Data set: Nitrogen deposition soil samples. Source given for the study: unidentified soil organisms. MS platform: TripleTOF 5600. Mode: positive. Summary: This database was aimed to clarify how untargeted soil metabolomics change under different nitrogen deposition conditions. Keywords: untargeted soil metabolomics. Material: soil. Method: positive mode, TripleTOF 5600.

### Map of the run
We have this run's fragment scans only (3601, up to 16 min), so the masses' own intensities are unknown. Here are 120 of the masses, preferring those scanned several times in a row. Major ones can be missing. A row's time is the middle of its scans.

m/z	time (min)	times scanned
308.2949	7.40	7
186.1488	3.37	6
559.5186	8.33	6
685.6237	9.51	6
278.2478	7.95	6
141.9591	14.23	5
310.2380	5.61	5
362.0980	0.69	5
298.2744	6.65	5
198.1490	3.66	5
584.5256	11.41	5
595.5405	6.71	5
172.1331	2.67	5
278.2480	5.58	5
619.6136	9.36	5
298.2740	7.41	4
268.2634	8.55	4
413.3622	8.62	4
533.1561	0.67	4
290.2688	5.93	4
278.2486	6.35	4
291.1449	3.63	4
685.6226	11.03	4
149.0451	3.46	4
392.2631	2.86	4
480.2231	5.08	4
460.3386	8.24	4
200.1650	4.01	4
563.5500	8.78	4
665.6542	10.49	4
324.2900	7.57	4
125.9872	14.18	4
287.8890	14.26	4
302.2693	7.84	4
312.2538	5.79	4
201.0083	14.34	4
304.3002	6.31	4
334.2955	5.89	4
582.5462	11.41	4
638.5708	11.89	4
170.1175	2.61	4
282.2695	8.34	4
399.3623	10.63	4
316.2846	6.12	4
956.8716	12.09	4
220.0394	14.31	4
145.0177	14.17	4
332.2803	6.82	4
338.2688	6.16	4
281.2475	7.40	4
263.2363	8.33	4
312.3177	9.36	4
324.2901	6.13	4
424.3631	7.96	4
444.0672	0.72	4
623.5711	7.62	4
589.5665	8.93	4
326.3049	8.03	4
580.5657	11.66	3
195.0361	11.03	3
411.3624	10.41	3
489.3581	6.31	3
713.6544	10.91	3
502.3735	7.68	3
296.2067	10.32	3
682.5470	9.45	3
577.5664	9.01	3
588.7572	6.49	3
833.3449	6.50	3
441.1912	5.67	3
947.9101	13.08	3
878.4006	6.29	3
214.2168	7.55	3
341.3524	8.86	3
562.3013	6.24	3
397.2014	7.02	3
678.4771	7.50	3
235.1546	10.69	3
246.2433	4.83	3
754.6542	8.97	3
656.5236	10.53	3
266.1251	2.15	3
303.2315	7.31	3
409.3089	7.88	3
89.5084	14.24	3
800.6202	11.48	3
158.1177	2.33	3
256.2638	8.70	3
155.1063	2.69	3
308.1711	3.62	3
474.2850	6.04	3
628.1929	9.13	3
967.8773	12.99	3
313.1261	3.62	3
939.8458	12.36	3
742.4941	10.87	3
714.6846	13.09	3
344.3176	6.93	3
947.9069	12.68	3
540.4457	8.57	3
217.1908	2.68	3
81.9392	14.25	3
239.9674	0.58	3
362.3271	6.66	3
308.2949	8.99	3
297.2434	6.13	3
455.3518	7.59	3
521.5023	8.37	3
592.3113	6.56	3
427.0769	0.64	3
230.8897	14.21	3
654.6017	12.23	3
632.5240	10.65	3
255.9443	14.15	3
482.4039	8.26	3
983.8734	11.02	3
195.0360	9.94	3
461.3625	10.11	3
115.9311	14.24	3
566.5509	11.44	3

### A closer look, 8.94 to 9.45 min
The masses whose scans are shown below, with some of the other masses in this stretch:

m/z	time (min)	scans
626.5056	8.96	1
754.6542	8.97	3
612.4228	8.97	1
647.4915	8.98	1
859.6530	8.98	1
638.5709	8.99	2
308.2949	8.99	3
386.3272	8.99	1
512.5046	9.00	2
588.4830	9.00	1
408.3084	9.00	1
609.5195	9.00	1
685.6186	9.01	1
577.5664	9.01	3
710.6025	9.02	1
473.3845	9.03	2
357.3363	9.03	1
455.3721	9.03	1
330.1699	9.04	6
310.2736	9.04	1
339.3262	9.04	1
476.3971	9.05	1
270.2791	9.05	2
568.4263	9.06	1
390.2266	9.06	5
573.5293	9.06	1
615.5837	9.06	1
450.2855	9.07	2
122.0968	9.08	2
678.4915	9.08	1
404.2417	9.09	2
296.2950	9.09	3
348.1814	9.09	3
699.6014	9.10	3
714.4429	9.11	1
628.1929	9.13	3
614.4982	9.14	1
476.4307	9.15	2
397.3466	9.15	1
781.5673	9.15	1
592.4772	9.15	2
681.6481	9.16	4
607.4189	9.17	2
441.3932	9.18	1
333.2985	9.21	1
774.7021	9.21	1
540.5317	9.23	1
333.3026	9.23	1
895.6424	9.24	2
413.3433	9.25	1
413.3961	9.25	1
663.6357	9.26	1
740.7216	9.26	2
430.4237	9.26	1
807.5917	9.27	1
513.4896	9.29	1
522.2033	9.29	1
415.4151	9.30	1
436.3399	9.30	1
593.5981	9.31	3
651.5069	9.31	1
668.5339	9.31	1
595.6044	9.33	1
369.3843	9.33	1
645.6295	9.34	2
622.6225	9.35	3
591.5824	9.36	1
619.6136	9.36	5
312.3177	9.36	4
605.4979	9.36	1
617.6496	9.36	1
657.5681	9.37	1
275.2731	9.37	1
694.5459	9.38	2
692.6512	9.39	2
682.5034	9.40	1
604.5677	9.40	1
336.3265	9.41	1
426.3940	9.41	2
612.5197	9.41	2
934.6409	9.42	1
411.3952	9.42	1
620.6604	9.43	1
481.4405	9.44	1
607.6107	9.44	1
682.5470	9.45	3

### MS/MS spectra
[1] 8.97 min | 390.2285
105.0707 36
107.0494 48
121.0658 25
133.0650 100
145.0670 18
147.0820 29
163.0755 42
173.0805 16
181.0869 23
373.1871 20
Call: Ion formula C22H32NO5+; adduct and structure open. Estimated probability 0.99.

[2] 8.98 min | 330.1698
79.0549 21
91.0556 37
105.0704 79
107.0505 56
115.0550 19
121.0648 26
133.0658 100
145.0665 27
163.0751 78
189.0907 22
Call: Level 3: C19H20O4 | [M+NH4]+ | 2,2`-{Methylenebis[(4,1-phenylene)oxymethylene]}bis(oxirane) or isomer | c1cc(OCC2CO2)ccc1Cc1ccc(OCC2CO2)cc1

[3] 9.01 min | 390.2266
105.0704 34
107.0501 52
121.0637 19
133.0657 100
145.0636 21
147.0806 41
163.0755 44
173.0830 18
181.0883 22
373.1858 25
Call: Ion formula C22H32NO5+; adduct and structure open. Estimated probability 0.99.

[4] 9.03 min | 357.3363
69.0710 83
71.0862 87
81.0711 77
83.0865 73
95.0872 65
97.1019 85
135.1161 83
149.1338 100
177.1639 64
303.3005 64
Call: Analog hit: Methyl 12-hydroxyoctadecanoate | CCCCCCC(O)CCCCCCCCCCC(=O)OC | [M+H]+ | delta +42.0470 | +C3H6. That gives C22H44O3 ([M+H]+). Likely change: C3H6 more (longer chain). The link is tentative.

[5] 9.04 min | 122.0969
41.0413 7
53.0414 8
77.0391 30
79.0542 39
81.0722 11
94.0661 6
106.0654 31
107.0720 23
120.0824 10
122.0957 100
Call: C8H12N+; most likely C8H11N as [M+H]+. No structure assigned. Estimated probability 0.99. Class: Pyridines and derivatives.
Chance of each structure for C8H11N [M+H]+:
- 0.28 2,4,6-Trimethylpyridine, Cc1cc(C)nc(C)c1
- 0.06 2,3,6-trimethylpyridine, Cc1ccc(C)c(C)n1
- 0.04 2,3,5-Trimethylpyridine, Cc1cnc(C)c(C)c1
- 0.62 none of these

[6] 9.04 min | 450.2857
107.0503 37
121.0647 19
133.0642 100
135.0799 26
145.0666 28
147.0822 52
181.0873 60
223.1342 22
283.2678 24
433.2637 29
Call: C25H40NO6+; most likely C25H36O6 as [M+NH4]+. No structure assigned. Estimated probability 0.96.

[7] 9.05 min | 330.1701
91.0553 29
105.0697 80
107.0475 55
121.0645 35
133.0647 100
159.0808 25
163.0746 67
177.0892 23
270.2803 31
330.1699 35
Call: Level 3: C19H20O4 | [M+NH4]+ | 2,2`-{Methylenebis[(4,1-phenylene)oxymethylene]}bis(oxirane) or isomer | c1cc(OCC2CO2)ccc1Cc1ccc(OCC2CO2)cc1

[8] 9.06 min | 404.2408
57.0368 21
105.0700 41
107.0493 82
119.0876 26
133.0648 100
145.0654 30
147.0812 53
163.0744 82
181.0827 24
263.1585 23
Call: Ion formula C23H34NO5+; adduct and structure open. Estimated probability 0.98.

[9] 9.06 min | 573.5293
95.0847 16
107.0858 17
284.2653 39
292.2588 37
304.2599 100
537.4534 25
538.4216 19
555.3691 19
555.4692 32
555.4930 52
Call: Tentative composition C35H70N2NaO2+. This ion alone may not settle the call.

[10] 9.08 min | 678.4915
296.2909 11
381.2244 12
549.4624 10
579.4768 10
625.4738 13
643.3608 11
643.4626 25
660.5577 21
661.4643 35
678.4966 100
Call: Losses from the precursor: NH3 to 661.4643.

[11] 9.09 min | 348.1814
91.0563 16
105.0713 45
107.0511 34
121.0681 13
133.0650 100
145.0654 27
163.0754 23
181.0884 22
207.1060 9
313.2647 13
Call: Ion formula C19H26NO5+; adduct and structure open. Estimated probability 1.00.

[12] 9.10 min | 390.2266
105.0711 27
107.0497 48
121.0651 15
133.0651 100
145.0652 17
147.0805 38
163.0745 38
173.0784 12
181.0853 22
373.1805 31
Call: Ion formula C22H32NO5+; adduct and structure open. Estimated probability 0.99.

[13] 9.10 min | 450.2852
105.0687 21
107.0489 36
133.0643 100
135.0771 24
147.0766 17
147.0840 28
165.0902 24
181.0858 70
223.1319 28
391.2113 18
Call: C25H40NO6+; most likely C25H36O6 as [M+NH4]+. No structure assigned. Estimated probability 0.96.

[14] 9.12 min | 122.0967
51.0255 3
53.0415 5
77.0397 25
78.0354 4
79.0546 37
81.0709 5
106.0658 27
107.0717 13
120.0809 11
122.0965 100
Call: C8H12N+; most likely C8H11N as [M+H]+. No structure assigned. Estimated probability 0.99.
Chance of each structure for C8H11N [M+H]+:
- 0.28 2,4,6-Trimethylpyridine, Cc1cc(C)nc(C)c1
- 0.06 2,3,6-trimethylpyridine, Cc1ccc(C)c(C)n1
- 0.04 2,3,5-Trimethylpyridine, Cc1cnc(C)c(C)c1
- 0.62 none of these

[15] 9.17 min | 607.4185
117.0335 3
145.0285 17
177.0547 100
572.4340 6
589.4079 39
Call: C35H59O8+; most likely C35H58O8 as [M+H]+. No structure assigned. Estimated probability 1.00.
Chance of each structure for C35H58O8 [M+H]+:
- 0.13 COc1cc(C=CC(=O)OCC(O)COC(=O)CCCCCCCCCCCCCCCCCCCCCO)ccc1O (in silico)
- 0.09 COc1cc(C=CC(=O)OCCCCCCCCCCCCCCCCCCCCCC(=O)OCC(O)CO)ccc1O (in silico)
- 0.78 none of these

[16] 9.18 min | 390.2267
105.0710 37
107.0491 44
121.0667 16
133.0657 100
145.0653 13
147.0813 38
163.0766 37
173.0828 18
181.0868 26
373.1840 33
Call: Ion formula C22H32NO5+; adduct and structure open. Estimated probability 0.99.

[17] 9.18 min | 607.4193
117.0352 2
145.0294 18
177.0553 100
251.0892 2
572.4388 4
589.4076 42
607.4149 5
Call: C35H59O8+; most likely C35H58O8 as [M+H]+. No structure assigned. Estimated probability 1.00.
Chance of each structure for C35H58O8 [M+H]+:
- 0.13 COc1cc(C=CC(=O)OCC(O)COC(=O)CCCCCCCCCCCCCCCCCCCCCO)ccc1O (in silico)
- 0.09 COc1cc(C=CC(=O)OCCCCCCCCCCCCCCCCCCCCCC(=O)OCC(O)CO)ccc1O (in silico)
- 0.78 none of these

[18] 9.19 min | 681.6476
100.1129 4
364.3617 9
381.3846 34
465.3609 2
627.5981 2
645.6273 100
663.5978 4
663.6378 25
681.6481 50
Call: C42H85N2O4+; most likely C42H84N2O4 as [M+H]+. No structure assigned. Estimated probability 0.98. Class: Fatty Acyls.
Chance of each structure for C42H84N2O4 [M+H]+:
- 0.46 CCCCCCC(O)CCCCCCCCCCC(=O)NCCCCCCNC(=O)CCCCCCCCCCC(O)CCCCCC
- 0.05 CCCCCCCCC(O)CCCCCCCCC(=O)NCCCCCCNC(=O)CCCCCCCCC(O)CCCCCCCC
- 0.49 none of these

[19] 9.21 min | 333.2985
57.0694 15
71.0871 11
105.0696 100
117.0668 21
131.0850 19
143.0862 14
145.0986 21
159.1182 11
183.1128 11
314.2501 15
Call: Fragments with one fitting formula: 71.0871 C5H11+, 57.0694 C4H9+. Tentative formulas, best first: C19H41O4+ 0.16.

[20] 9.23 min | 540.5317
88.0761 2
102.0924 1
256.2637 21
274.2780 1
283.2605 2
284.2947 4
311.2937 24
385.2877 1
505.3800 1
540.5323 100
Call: Ion formula C34H70NO3+; adduct and structure open. Estimated probability 0.99.

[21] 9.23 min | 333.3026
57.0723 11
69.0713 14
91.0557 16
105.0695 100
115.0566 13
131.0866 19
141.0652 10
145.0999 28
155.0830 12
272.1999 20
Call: Fragments with one fitting formula: 131.0866 C10H11+, 69.0713 C5H9+. Tentative formulas, best first: C19H41O4+ 0.10.

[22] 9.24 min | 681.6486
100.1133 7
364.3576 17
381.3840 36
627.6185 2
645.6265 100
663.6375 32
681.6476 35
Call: Ion formula C42H85N2O4+; adduct and structure open. Estimated probability 0.98.

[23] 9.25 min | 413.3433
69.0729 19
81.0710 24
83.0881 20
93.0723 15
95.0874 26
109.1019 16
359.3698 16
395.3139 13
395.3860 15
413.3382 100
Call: Fragments with one fitting formula: 109.1019 C8H13+, 95.0874 C7H11+, 81.0710 C6H9+.

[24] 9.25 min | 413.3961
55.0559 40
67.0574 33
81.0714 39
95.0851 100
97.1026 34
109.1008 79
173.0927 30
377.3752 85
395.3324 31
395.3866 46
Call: Losses from the precursor: H2O to 395.3866, 2 H2O to 377.3752. Tentative composition C26H53O3+. May be an in-source fragment. Estimated probability 0.74.

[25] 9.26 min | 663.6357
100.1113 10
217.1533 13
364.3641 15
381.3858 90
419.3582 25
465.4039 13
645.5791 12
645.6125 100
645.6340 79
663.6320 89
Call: Fragments with one fitting formula: 100.1113 C6H14N+. Tentative formulas, best first: C42H83N2O3+ 0.16.

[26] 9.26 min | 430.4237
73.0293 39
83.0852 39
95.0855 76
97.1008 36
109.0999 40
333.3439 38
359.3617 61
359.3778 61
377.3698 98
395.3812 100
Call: Fragments with one fitting formula: 97.1008 C7H13+, 83.0852 C6H11+, 73.0293 C3H5O2+.

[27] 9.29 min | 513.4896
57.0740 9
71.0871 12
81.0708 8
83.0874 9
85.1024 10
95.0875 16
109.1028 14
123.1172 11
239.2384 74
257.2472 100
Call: Ion formula C32H65O4+; adduct and structure open. Estimated probability 1.00.

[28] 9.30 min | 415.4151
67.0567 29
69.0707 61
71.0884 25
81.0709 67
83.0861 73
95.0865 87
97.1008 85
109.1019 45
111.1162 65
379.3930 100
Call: C26H55O3+; most likely C26H54O3 as [M+H]+. No structure assigned. Estimated probability 0.96.

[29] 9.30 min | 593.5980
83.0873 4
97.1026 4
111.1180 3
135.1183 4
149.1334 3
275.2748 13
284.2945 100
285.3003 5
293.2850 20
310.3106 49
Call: Tentative composition C38H77N2O2+. Estimated probability 0.86.

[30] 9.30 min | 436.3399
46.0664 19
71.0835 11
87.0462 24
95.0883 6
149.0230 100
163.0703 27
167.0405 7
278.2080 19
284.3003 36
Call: Tentative composition C26H46NO4+. A better scan would help confirm this. Estimated probability 0.80.

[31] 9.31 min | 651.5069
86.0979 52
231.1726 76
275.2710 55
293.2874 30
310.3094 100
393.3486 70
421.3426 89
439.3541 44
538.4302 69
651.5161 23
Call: Tentative composition C36H67N4O6+. Estimated probability 0.82.

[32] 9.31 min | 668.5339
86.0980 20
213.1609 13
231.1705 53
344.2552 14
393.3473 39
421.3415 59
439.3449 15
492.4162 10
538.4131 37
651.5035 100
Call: C36H70N5O6+; most likely C36H66N4O6 as [M+NH4]+. No structure assigned. Estimated probability 0.96.

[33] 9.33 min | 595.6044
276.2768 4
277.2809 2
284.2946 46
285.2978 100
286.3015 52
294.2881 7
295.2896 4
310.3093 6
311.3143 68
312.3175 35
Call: Tentative composition C38H77N2O2+. The selected precursor is its M+2 isotope peak.

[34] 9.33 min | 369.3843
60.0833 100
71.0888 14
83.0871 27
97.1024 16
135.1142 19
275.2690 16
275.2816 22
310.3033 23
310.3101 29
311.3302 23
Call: Losses from the precursor: C3H9N to 310.3101. C23H49N2O+; most likely C23H48N2O as [M+H]+. No structure assigned. Some main peaks are unassigned, so the spectrum may be mixed.

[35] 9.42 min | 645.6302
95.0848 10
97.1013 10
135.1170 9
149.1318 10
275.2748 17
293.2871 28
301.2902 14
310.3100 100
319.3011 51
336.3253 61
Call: Tentatively N-[6-[[(Z)-octadec-9-enoyl]amino]hexyl]octadec-9-enamide, CCCCCCCCC=CCCCCCCCC(=O)NCCCCCCNC(=O)CCCCCCCC=CCCCCCCCC or a related isomer (C42H80N2O2, [M+H]+). A better scan would help confirm this. Estimated probability 0.68.

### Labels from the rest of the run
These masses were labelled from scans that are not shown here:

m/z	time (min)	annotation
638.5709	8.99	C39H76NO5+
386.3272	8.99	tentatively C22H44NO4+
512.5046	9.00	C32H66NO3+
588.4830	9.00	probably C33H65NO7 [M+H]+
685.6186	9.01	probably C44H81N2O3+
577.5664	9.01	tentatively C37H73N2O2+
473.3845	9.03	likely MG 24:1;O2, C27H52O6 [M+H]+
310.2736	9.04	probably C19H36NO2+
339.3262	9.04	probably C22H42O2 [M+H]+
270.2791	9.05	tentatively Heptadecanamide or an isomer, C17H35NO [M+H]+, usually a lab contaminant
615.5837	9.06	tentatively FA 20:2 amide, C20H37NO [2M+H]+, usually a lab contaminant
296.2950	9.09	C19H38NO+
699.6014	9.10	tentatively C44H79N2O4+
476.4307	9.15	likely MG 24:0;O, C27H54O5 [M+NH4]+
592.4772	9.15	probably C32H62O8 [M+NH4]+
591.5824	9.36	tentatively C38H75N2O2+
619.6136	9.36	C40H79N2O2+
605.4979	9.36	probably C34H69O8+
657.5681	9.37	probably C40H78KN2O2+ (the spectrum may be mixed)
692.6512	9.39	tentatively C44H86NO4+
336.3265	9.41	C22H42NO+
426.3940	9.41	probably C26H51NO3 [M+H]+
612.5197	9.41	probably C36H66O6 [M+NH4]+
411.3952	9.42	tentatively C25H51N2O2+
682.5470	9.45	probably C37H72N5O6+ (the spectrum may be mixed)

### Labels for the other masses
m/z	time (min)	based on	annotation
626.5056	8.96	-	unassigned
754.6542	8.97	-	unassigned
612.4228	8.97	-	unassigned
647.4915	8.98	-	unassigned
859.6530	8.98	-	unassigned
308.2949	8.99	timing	probably [M+H]+ of the molecule that gives 615.5837 (tentatively FA 20:2 amide), usually a lab contaminant
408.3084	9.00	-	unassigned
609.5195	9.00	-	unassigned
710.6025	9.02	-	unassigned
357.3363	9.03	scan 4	probably C22H44O3 [M+H]+
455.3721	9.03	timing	probably [M+H-H2O]+ of the molecule that gives 473.3845 (likely MG 24:1;O2)
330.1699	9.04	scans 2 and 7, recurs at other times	tentatively 2,2`-{Methylenebis[(4,1-phenylene)oxymethylene]}bis(oxirane) or an isomer, C19H20O4 [M+NH4]+, usually a lab contaminant (perhaps background, or a peak's tail)
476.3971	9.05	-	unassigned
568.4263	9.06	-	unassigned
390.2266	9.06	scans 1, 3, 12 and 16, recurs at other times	C22H32NO5+ (perhaps background, or a peak's tail)
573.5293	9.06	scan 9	tentatively C35H70N2NaO2+
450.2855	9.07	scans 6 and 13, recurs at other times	probably C25H36O6 [M+NH4]+ (perhaps background, or a peak's tail)
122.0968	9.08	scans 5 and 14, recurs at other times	probably C8H11N [M+H]+ (perhaps background, or a peak's tail)
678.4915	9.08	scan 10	unassigned
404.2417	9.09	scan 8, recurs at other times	C23H34NO5+ (perhaps background, or a peak's tail)
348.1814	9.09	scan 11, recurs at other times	C19H26NO5+ (perhaps background, or a peak's tail)
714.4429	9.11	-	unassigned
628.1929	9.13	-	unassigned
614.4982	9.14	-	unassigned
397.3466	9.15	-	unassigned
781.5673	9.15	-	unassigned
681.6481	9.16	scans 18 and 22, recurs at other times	probably C42H84N2O4 [M+H]+ (perhaps background, or a peak's tail)
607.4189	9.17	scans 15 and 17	probably C35H58O8 [M+H]+
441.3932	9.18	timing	probably [M+H-H2O]+ of the molecule that gives 476.4307 (likely MG 24:0;O)
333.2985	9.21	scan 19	unassigned
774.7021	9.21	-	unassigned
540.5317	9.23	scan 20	C34H70NO3+
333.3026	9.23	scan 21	unassigned
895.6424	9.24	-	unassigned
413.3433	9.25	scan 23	unassigned
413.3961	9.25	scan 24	tentatively C26H53O3+
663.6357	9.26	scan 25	unassigned
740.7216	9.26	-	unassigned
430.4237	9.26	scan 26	unassigned
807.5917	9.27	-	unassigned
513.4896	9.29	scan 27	C32H65O4+
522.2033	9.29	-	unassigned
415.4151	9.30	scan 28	probably C26H54O3 [M+H]+
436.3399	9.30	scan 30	tentatively C26H46NO4+
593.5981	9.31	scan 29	tentatively C38H77N2O2+
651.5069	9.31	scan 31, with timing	probably [M+H]+ of the molecule that gives 668.5339 (C36H66N4O6)
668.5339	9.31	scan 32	probably C36H66N4O6 [M+NH4]+
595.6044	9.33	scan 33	perhaps an isotope peak of C38H77N2O2+
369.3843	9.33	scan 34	probably C23H48N2O [M+H]+ (the spectrum may be mixed)
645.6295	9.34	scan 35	tentatively N-[6-[[(Z)-octadec-9-enoyl]amino]hexyl]octadec-9-enamide or an isomer, C42H80N2O2 [M+H]+, usually a lab contaminant
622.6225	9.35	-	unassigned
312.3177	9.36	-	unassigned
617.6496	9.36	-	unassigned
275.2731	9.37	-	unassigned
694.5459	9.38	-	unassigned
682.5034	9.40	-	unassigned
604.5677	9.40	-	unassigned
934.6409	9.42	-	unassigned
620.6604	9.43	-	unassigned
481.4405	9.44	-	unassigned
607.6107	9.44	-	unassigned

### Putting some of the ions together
- At 9.03 min, 2 masses probably come from one molecule, likely MG 24:1;O2 (C27H52O6): 473.3845 [M+H]+ and 455.3721 [M+H-H2O]+.
- At 9.06 min, 2 masses probably come from one molecule, tentatively FA 20:2 amide (C20H37NO), usually a lab contaminant: 615.5837 [2M+H]+ and 308.2949 [M+H]+.
- At 9.15 min, 2 masses probably come from one molecule, likely MG 24:0;O (C27H54O5): 476.4307 [M+NH4]+ and 441.3932 [M+H-H2O]+.
- At 9.31 min, 2 masses probably come from one molecule, C36H66N4O6: 668.5339 [M+NH4]+ and 651.5069 [M+H]+.